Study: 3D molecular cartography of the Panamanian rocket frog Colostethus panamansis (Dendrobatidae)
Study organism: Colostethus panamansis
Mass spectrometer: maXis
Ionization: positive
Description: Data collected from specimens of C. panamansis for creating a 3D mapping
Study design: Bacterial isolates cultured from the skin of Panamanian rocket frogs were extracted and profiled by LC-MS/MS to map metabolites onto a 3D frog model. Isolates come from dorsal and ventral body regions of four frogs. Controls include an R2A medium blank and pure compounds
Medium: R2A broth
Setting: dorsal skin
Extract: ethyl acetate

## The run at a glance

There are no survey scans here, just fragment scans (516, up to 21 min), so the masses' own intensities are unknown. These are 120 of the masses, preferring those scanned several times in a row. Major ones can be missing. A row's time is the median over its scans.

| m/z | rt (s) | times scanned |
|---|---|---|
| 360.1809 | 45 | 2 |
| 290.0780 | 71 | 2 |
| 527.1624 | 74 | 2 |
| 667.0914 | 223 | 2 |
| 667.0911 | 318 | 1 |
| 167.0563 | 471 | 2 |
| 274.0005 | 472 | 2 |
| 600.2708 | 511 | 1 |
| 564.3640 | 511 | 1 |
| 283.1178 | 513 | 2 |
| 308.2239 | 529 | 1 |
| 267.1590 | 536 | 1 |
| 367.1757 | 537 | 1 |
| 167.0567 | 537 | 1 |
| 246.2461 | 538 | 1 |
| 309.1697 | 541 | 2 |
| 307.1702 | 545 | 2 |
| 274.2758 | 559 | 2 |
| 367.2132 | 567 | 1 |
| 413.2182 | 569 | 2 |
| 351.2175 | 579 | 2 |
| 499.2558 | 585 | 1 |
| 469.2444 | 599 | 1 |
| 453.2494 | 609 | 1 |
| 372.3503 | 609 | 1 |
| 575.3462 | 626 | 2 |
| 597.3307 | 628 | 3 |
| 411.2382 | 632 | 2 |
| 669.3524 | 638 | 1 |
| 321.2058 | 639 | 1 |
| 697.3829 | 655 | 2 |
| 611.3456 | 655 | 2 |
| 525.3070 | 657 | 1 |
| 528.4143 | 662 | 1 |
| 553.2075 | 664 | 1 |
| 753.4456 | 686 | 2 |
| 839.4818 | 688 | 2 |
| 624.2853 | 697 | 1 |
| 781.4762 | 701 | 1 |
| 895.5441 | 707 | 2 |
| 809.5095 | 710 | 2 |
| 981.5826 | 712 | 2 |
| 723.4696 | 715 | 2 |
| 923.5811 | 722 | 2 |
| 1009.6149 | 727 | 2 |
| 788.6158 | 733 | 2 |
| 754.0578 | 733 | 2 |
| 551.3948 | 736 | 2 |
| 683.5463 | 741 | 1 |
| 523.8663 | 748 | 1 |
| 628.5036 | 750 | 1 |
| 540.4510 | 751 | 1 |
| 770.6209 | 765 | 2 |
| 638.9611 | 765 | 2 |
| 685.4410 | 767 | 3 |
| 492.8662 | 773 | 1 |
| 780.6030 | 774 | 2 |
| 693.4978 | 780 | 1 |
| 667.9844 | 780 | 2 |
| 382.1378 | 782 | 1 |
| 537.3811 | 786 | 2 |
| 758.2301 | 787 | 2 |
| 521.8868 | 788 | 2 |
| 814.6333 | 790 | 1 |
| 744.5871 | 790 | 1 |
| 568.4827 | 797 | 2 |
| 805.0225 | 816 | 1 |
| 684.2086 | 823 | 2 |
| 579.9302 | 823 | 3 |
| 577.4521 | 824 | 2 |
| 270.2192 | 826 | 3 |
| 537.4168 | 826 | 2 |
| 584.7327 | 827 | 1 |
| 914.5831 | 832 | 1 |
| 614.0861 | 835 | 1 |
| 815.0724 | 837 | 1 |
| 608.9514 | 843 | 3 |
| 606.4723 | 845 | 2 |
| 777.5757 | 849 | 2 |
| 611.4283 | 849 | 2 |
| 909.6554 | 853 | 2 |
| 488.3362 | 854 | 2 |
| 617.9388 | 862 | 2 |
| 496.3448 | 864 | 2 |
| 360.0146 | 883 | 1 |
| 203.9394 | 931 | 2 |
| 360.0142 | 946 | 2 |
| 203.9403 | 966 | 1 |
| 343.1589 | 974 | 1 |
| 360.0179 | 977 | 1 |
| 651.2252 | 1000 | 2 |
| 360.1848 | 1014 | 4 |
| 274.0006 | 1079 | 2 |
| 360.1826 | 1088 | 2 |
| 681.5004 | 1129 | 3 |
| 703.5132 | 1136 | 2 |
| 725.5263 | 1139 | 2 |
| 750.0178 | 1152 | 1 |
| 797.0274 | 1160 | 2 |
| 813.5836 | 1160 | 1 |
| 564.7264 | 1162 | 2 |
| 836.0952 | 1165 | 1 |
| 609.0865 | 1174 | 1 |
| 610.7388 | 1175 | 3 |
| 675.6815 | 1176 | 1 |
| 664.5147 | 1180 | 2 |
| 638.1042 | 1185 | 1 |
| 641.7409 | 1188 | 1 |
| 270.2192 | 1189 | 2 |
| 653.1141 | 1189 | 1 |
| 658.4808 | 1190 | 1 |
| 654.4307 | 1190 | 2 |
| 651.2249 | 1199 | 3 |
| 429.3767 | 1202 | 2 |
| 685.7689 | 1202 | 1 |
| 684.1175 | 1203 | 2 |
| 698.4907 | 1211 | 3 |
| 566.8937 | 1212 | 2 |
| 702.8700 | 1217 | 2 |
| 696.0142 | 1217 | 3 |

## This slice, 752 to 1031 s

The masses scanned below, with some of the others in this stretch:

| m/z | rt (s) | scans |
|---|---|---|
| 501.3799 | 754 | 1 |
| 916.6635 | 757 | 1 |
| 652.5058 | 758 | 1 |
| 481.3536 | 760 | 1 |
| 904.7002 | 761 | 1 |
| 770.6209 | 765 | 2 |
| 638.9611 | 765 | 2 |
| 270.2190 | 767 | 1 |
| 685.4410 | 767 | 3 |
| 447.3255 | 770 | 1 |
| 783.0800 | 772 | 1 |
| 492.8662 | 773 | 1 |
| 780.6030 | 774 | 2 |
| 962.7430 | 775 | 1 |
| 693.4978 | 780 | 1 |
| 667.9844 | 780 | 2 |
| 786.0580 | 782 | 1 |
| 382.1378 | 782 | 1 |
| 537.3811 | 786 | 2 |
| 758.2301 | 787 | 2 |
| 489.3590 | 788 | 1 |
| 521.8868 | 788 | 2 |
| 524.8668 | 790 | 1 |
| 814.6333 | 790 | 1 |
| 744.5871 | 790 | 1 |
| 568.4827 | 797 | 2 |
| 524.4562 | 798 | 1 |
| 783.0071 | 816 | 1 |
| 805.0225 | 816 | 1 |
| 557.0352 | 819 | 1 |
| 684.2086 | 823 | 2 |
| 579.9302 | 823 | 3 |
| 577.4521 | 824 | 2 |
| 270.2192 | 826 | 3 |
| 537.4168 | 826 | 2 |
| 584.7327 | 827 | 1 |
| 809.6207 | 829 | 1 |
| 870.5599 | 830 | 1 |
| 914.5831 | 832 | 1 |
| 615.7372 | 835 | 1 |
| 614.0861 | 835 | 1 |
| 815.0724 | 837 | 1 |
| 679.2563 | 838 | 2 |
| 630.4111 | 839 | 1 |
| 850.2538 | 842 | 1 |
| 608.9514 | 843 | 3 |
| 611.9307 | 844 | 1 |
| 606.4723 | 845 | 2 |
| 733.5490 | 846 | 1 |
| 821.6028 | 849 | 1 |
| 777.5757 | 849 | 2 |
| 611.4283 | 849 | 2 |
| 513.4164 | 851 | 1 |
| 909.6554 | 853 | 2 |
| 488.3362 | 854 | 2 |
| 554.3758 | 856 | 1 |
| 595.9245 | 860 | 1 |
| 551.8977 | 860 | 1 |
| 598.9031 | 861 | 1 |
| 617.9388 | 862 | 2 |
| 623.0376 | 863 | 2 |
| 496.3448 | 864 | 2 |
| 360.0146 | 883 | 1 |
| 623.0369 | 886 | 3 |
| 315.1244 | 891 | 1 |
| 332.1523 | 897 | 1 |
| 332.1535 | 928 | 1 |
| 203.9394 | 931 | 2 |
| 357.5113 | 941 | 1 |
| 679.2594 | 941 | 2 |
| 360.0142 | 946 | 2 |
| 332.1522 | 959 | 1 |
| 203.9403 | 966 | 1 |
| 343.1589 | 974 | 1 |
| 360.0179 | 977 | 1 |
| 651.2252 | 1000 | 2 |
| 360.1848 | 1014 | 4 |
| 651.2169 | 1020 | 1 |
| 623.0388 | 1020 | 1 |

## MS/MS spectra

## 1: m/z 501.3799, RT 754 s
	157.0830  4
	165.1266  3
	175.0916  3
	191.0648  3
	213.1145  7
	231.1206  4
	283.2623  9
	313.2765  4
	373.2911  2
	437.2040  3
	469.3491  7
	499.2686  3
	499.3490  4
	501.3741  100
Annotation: Ion formula probably C28H53O7+. This ion alone may not settle the call.

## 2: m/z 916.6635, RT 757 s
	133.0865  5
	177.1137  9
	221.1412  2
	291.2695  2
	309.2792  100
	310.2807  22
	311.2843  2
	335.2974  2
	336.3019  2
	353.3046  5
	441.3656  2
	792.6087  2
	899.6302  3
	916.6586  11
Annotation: Tentatively CCCCCCCCC=CCCCCCCCC(=O)OCCOCCOCCOCCOCCOCCOCCOCCOCCOCCOCCOCCOCCOCCO or a related isomer (C46H90O16, [M+NH4]+). (p = 0.65).
Annotated peaks: 916.6586 = precursor | 353.3046 = C22H41O3+ | 309.2792 = C20H37O2+ | 177.1137 = C8H17O4+ | 133.0865 = C6H13O3+

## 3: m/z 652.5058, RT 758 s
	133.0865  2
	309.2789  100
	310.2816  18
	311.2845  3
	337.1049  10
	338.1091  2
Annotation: Ion formula probably C34H70NO10+. This scan alone may not settle the call. (p = 0.62).
Annotated peaks: 309.2789 = C20H37O2+
Chance of each structure for C34H66O10 [M+NH4]+: CCCCCCCCC=CCCCCCCCC(=O)OCCOCCOCCOCCOCCOCCOCCOCCO 31% | something else 69%

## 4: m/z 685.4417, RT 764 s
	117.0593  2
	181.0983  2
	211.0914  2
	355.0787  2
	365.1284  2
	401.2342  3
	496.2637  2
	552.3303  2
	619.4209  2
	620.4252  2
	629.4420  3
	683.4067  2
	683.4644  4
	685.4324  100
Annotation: Ion formula probably C42H63NaO4P+. This ion alone may not settle the call.

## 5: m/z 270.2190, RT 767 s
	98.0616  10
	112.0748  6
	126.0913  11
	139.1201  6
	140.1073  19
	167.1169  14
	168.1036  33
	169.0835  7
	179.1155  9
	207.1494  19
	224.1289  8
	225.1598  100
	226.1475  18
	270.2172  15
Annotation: Ion C14H28N3O2+, likely [M+H]+ of C14H27N3O2; structure open. (p = 0.86).
Annotated peaks: 270.2172 = precursor | 225.1598 = C12H21N2O2+ | 207.1494 = C12H19N2O+ | 168.1036 = C9H14NO2+ | 167.1169 = C9H15N2O+ | 140.1073 = C8H14NO+ | 126.0913 = C7H12NO+ | 112.0748 = C6H10NO+ | 98.0616 = C5H8NO+

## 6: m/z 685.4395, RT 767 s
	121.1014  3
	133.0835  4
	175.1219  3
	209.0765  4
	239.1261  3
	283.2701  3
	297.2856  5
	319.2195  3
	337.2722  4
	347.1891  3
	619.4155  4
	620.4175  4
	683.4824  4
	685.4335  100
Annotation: Ion formula probably C42H63NaO4P+. This ion alone may not settle the call.

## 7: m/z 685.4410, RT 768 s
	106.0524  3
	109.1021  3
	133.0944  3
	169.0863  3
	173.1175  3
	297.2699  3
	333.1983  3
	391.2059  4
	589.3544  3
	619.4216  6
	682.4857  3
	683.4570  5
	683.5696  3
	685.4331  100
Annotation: Ion formula probably C42H63NaO4P+. This ion alone may not settle the call.

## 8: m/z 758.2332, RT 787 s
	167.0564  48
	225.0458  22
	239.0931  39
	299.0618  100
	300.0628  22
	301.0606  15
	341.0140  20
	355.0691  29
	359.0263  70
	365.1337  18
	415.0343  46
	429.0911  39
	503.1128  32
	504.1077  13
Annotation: Likely siloxane background ion. (p = 0.95)

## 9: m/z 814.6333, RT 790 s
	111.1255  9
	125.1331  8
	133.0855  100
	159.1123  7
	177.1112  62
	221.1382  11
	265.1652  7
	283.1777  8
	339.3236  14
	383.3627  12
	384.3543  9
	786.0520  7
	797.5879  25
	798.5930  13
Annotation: Ion C42H88NO13+, likely [M+NH4]+ of C42H84O13; structure open. This scan alone may not settle the call. (p = 0.84).
Annotated peaks: 798.5930 = C41H84NO13+ | 339.3236 = C22H43O2+ | 265.1652 = C12H25O6+ | 221.1382 = C10H21O5+ | 177.1112 = C8H17O4+ | 133.0855 = C6H13O3+ | 125.1331 = C9H17+

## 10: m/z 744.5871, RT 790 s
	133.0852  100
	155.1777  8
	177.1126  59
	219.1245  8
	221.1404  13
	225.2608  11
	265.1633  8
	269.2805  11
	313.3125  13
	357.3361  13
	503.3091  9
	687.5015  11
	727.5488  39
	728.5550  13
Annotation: Tentatively CCCCCCCCCCCCCCCCOCCOCCOCCOCCOCCOCCOCCOCCOCCOCCOCCO or a related isomer (C38H78O12, [M+NH4]+). (p = 0.51).
Annotated peaks: 727.5488 = C38H79O12+ | 503.3091 = C22H47O12+ | 357.3361 = C22H45O3+ | 313.3125 = C20H41O2+ | 265.1633 = C12H25O6+ | 219.1245 = C10H19O5+ | 177.1126 = C8H17O4+ | 155.1777 = C11H23+ | 133.0852 = C6H13O3+
Chance of each structure for C38H78O12 [M+NH4]+: CCCCCCCCCCCCCCCCOCCOCCOCCOCCOCCOCCOCCOCCOCCOCCOCCO 43% | something else 57%

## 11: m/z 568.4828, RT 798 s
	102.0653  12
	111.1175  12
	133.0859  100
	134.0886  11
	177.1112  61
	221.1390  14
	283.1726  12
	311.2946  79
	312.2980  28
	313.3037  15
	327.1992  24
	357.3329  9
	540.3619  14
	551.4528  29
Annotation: Ion C30H66NO8+, likely [M+NH4]+ of C30H62O8; structure open. (p = 0.89).
Annotated peaks: 551.4528 = C30H63O8+ | 327.1992 = C14H31O8+ | 311.2946 = C20H39O2+ | 111.1175 = C8H15+
Chance of each structure for C30H62O8 [M+NH4]+: CCCCCCCCCCCCCCCCOCCOCCOCCOCCOCCOCCOCCO 48% | something else 52%

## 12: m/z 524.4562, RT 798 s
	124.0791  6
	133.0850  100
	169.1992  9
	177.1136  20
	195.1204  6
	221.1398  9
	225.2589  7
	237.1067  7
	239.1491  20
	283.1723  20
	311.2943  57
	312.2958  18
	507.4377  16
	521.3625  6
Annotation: Tentatively CCCCCCCCCCCCCCCCOCCOCCOCCOCCOCCOCCO or a related isomer (C28H58O7, [M+NH4]+). This scan alone may not settle the call. (p = 0.51).
Annotated peaks: 239.1491 = C10H23O6+ | 225.2589 = C16H33+
Chance of each structure for C28H58O7 [M+NH4]+: CCCCCCCCCCCCCCCCOCCOCCOCCOCCOCCOCCO 33% | something else 67%

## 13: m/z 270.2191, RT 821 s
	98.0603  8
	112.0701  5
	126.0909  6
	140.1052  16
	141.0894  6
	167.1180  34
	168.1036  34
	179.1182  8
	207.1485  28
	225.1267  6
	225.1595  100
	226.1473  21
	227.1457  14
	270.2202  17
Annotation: Ion formula probably C14H28N3O2+. (p = 0.86).
Annotated peaks: 270.2202 = precursor | 225.1595 = C12H21N2O2+ | 207.1485 = C12H19N2O+ | 168.1036 = C9H14NO2+ | 167.1180 = C9H15N2O+ | 140.1052 = C8H14NO+ | 126.0909 = C7H12NO+ | 98.0603 = C5H8NO+

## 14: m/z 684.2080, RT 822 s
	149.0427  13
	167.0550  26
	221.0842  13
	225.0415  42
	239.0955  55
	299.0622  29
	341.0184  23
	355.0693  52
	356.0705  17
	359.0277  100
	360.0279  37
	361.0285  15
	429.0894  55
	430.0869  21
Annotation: Likely siloxane background ion. (p = 0.95)

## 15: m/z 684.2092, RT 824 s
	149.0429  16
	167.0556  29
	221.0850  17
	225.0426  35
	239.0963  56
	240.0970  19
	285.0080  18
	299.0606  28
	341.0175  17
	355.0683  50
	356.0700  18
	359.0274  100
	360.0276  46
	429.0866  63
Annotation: Likely siloxane background ion. (p = 0.95)

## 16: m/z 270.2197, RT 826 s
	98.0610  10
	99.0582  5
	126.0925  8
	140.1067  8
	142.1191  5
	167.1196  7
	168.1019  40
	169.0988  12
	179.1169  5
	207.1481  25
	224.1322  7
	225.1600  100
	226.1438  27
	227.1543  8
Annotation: Ion C14H28N3O2+, likely [M+H]+ of C14H27N3O2; structure open. (p = 0.86).
Annotated peaks: 225.1600 = C12H21N2O2+ | 207.1481 = C12H19N2O+ | 169.0988 = C8H13N2O2+ | 168.1019 = C9H14NO2+ | 167.1196 = C9H15N2O+ | 140.1067 = C8H14NO+ | 126.0925 = C7H12NO+ | 98.0610 = C5H8NO+

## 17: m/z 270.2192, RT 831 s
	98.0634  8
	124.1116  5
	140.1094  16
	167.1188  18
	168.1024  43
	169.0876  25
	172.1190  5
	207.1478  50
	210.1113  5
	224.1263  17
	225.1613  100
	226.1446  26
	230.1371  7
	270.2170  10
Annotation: Ion formula probably C14H28N3O2+. (p = 0.86).
Annotated peaks: 270.2170 = precursor | 225.1613 = C12H21N2O2+ | 207.1478 = C12H19N2O+ | 168.1024 = C9H14NO2+ | 167.1188 = C9H15N2O+ | 124.1116 = C8H14N+

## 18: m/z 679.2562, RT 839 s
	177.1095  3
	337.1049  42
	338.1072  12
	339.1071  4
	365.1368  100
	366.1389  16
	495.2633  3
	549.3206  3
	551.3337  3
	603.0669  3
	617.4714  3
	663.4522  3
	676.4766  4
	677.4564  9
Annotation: No formula scored well. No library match.

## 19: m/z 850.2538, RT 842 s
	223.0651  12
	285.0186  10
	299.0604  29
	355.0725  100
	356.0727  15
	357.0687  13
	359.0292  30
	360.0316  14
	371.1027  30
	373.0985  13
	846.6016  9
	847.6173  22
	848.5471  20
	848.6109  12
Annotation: Likely siloxane background ion. This scan alone may not settle the call. (p = 0.92)

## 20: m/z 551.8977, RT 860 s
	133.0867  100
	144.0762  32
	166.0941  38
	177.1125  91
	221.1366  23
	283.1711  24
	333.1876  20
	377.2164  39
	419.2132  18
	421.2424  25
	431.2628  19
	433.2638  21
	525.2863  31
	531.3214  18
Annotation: No formula scored well. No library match.

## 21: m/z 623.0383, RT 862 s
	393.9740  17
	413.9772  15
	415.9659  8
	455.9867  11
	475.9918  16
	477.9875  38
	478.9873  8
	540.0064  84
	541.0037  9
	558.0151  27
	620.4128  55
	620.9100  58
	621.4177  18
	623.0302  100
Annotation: Likely inorganic or metal-containing ion. (p = 0.80)

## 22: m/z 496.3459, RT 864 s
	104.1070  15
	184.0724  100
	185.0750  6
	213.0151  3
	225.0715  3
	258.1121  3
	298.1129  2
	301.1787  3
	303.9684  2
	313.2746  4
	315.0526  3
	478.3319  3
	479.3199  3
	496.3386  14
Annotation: Ion formula C24H51NO7P+; adduct and structure open. This scan alone may not settle the call. (p = 0.94).
Annotated peaks: 496.3386 = precursor | 313.2746 = C19H37O3+ | 184.0724 = C5H15NO4P+ | 104.1070 = C5H14NO+

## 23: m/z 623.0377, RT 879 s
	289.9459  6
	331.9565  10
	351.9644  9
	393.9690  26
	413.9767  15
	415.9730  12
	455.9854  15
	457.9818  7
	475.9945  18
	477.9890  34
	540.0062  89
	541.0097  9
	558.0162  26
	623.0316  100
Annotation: Likely inorganic or metal-containing ion. This scan alone may not settle the call. (p = 0.74)

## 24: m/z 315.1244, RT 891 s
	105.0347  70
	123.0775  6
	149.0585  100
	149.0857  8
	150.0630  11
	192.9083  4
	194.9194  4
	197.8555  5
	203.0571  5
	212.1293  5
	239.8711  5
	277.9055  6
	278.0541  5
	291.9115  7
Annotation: [M+H]+ of C18H18O5; probably Diethylene glycol dibenzoate, O=C(OCCOCCOC(=O)c1ccccc1)c1ccccc1 or a near isomer. (p = 0.85).
Annotated peaks: 149.0585 = C9H9O2+ | 105.0347 = C7H5O+
Chance of each structure for C18H18O5 [M+H]+: Diethylene glycol dibenzoate, O=C(OCCOCCOC(=O)c1ccccc1)c1ccccc1 42% | something else 58%

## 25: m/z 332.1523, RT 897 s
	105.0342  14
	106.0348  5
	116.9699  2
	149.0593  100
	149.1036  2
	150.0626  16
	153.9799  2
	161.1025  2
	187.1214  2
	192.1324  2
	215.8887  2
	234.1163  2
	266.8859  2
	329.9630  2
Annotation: [M+NH4]+ of C18H18O5, probably Diethylene glycol dibenzoate, O=C(OCCOCCOC(=O)c1ccccc1)c1ccccc1. This scan alone may not settle the call. (p = 0.79).
Annotated peaks: 149.0593 = C9H9O2+ (*CCOC(=O)c1ccccc1) | 105.0342 = C7H5O+ benzoyl
Chance of each structure for C18H18O5 [M+NH4]+: Diethylene glycol dibenzoate, O=C(OCCOCCOC(=O)c1ccccc1)c1ccccc1 79% | something else 21%

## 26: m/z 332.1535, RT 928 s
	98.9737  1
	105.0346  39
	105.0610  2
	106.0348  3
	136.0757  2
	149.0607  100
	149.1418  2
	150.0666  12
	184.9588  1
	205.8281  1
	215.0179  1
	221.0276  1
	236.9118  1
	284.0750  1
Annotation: [M+NH4]+ of C18H18O5; probably Diethylene glycol dibenzoate, O=C(OCCOCCOC(=O)c1ccccc1)c1ccccc1 or a near isomer. (p = 0.88).
Annotated peaks: 149.0607 = C9H9O2+ | 105.0346 = C7H5O+
Chance of each structure for C18H18O5 [M+NH4]+: Diethylene glycol dibenzoate, O=C(OCCOCCOC(=O)c1ccccc1)c1ccccc1 48% | something else 52%

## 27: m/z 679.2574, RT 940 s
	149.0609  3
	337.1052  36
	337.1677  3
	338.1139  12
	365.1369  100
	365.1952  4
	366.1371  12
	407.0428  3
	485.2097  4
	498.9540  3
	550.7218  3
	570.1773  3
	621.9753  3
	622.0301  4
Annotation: Formula candidates: C40H39O10+, score 0.15. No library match.

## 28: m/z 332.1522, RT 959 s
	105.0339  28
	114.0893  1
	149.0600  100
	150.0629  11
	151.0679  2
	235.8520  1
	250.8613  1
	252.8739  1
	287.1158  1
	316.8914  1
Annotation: [M+NH4]+ of C18H18O5; probably Diethylene glycol dibenzoate, O=C(OCCOCCOC(=O)c1ccccc1)c1ccccc1 or a near isomer. (p = 0.89). Class: Benzene and substituted derivatives.
Annotated peaks: 149.0600 = C9H9O2+ | 105.0339 = C7H5O+
Chance of each structure for C18H18O5 [M+NH4]+: Diethylene glycol dibenzoate, O=C(OCCOCCOC(=O)c1ccccc1)c1ccccc1 49% | something else 51%

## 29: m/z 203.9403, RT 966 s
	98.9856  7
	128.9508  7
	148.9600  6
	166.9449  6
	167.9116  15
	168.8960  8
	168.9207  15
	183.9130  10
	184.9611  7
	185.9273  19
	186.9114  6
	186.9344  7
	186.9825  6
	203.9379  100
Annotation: Likely inorganic or metal-containing ion. This scan alone may not settle the call. (p = 0.73)

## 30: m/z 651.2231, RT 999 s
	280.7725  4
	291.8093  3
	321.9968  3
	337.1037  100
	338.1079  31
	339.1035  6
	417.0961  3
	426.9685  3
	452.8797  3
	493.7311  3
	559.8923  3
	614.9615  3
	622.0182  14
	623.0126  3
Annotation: Ion formula probably C36H36NaO10+. (p = 0.59)

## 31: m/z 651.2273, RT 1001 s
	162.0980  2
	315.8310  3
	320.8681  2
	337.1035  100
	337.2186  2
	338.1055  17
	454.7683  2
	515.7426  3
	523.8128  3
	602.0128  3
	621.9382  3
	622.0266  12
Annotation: Tentatively Diethylene glycol dibenzoate, O=C(OCCOCCOC(=O)c1ccccc1)c1ccccc1 (C18H18O5, [2M+Na]+). This ion alone may not settle the call. (p = 0.64)

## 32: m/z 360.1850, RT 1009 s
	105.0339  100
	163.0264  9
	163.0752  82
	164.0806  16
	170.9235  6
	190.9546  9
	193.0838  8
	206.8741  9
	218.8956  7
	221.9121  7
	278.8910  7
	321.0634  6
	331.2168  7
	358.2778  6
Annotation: Tentatively Di(propylene glycol) dibenzoate, CC(COCC(C)OC(=O)c1ccccc1)OC(=O)c1ccccc1 or a related isomer (C20H22O5, [M+NH4]+). This scan alone may not settle the call. (p = 0.50).
Annotated peaks: 193.0838 = C11H13O3+ | 163.0752 = C10H11O2+ | 105.0339 = C7H5O+
Chance of each structure for C20H22O5 [M+NH4]+: Di(propylene glycol) dibenzoate, CC(COCC(C)OC(=O)c1ccccc1)OC(=O)c1ccccc1 34% | 2-(2-benzoyloxypropoxy)propyl benzoate, CC(COC(=O)c1ccccc1)OCC(C)OC(=O)c1ccccc1 8% | 2-(1-benzoyloxypropan-2-yloxy)propyl benzoate, CC(COC(=O)c1ccccc1)OC(C)COC(=O)c1ccccc1 3% | something else 55%

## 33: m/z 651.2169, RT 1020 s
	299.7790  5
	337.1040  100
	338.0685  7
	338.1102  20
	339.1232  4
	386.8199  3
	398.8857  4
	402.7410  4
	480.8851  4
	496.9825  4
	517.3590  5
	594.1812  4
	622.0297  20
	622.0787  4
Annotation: Ion formula probably C36H36NaO10+. (p = 0.62)

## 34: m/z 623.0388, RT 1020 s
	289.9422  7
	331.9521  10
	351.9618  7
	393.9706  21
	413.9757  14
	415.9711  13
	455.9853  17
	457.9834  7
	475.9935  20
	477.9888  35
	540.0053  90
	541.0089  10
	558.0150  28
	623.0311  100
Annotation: Likely inorganic or metal-containing ion. This scan alone may not settle the call. (p = 0.73)

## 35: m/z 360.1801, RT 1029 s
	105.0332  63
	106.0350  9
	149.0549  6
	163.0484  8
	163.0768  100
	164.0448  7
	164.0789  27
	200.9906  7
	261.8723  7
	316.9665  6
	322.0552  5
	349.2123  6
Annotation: Ion formula probably C20H26NO5+. This ion alone may not settle the call. (p = 0.71).
Annotated peaks: 163.0768 = C10H11O2+ | 105.0332 = C7H5O+

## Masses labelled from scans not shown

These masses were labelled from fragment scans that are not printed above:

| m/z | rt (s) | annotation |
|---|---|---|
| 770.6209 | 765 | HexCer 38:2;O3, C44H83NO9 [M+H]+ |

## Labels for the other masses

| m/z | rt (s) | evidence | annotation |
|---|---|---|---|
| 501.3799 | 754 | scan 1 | tentatively C28H53O7+ |
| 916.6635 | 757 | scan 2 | tentatively CCCCCCCCC=CCCCCCCCC(=O)OCCOCCOCCOCCOCCOCCOCCOCCOCCOCCOCCOCCOCCOCCO or an isomer, C46H90O16 [M+NH4]+, usually a lab contaminant |
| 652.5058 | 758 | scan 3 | tentatively C34H70NO10+ |
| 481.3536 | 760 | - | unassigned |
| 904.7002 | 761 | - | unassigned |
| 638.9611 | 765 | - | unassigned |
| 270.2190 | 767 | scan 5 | probably C14H27N3O2 [M+H]+ |
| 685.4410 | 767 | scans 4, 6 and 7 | tentatively C42H63NaO4P+ |
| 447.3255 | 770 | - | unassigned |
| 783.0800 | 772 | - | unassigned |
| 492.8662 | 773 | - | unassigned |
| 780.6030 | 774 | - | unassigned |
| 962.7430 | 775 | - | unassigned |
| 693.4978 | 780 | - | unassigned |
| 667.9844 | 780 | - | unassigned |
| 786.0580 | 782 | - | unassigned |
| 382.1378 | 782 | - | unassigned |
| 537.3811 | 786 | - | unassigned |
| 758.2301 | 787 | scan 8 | probably a siloxane background ion |
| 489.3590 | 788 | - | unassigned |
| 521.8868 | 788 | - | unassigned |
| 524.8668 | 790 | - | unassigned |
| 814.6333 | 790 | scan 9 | probably C42H84O13 [M+NH4]+ |
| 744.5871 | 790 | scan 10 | tentatively CCCCCCCCCCCCCCCCOCCOCCOCCOCCOCCOCCOCCOCCOCCOCCOCCO or an isomer, C38H78O12 [M+NH4]+, usually a lab contaminant |
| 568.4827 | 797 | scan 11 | probably C30H62O8 [M+NH4]+ |
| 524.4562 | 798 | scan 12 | tentatively CCCCCCCCCCCCCCCCOCCOCCOCCOCCOCCOCCO or an isomer, C28H58O7 [M+NH4]+, usually a lab contaminant |
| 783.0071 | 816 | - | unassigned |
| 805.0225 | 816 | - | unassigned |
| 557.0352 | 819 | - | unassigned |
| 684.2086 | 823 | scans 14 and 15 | probably a siloxane background ion |
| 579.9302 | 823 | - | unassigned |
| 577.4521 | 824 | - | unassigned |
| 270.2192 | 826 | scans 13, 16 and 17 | probably C14H27N3O2 [M+H]+ |
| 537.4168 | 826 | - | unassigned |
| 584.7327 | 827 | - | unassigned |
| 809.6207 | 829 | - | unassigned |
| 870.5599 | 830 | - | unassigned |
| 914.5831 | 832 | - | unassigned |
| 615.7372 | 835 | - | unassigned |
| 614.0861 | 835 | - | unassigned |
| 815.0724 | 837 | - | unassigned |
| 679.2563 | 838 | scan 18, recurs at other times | unassigned (perhaps background, or a peak's tail) |
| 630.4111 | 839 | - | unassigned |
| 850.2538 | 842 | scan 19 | probably a siloxane background ion |
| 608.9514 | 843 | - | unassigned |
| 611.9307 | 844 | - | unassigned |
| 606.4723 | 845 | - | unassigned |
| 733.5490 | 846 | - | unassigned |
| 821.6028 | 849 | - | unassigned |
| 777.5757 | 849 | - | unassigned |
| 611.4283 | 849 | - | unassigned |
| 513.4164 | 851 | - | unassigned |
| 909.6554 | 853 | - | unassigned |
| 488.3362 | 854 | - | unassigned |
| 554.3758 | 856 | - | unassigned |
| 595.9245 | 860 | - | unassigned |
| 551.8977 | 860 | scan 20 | unassigned |
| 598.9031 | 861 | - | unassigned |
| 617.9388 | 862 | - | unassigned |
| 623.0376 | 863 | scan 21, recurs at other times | probably an inorganic or metal-containing ion (perhaps background, or a peak's tail) |
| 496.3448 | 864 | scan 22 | probably C24H51NO7P+ |
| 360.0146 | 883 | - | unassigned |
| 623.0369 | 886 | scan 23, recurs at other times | probably an inorganic or metal-containing ion (perhaps background, or a peak's tail) |
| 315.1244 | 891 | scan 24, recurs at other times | likely Diethylene glycol dibenzoate or an isomer, C18H18O5 [M+H]+, usually a lab contaminant (perhaps background, or a peak's tail) |
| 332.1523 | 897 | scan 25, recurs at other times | likely Diethylene glycol dibenzoate, C18H18O5 [M+NH4]+, usually a lab contaminant (perhaps background, or a peak's tail) |
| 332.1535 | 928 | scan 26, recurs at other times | likely Diethylene glycol dibenzoate or an isomer, C18H18O5 [M+NH4]+, usually a lab contaminant (perhaps background, or a peak's tail) |
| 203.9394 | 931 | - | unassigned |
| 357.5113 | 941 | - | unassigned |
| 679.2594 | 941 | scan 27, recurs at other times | unassigned (perhaps background, or a peak's tail) |
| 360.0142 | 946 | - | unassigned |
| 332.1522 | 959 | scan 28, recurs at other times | likely Diethylene glycol dibenzoate or an isomer, C18H18O5 [M+NH4]+, usually a lab contaminant (perhaps background, or a peak's tail) |
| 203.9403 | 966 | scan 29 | probably an inorganic or metal-containing ion |
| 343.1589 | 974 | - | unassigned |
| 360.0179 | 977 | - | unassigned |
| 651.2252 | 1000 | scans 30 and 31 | tentatively Diethylene glycol dibenzoate, C18H18O5 [2M+Na]+, usually a lab contaminant |
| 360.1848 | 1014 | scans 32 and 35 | tentatively Di(propylene glycol) dibenzoate or an isomer, C20H22O5 [M+NH4]+, usually a lab contaminant |
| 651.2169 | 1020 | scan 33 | tentatively C36H36NaO10+ |
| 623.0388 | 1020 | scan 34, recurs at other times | probably an inorganic or metal-containing ion (perhaps background, or a peak's tail) |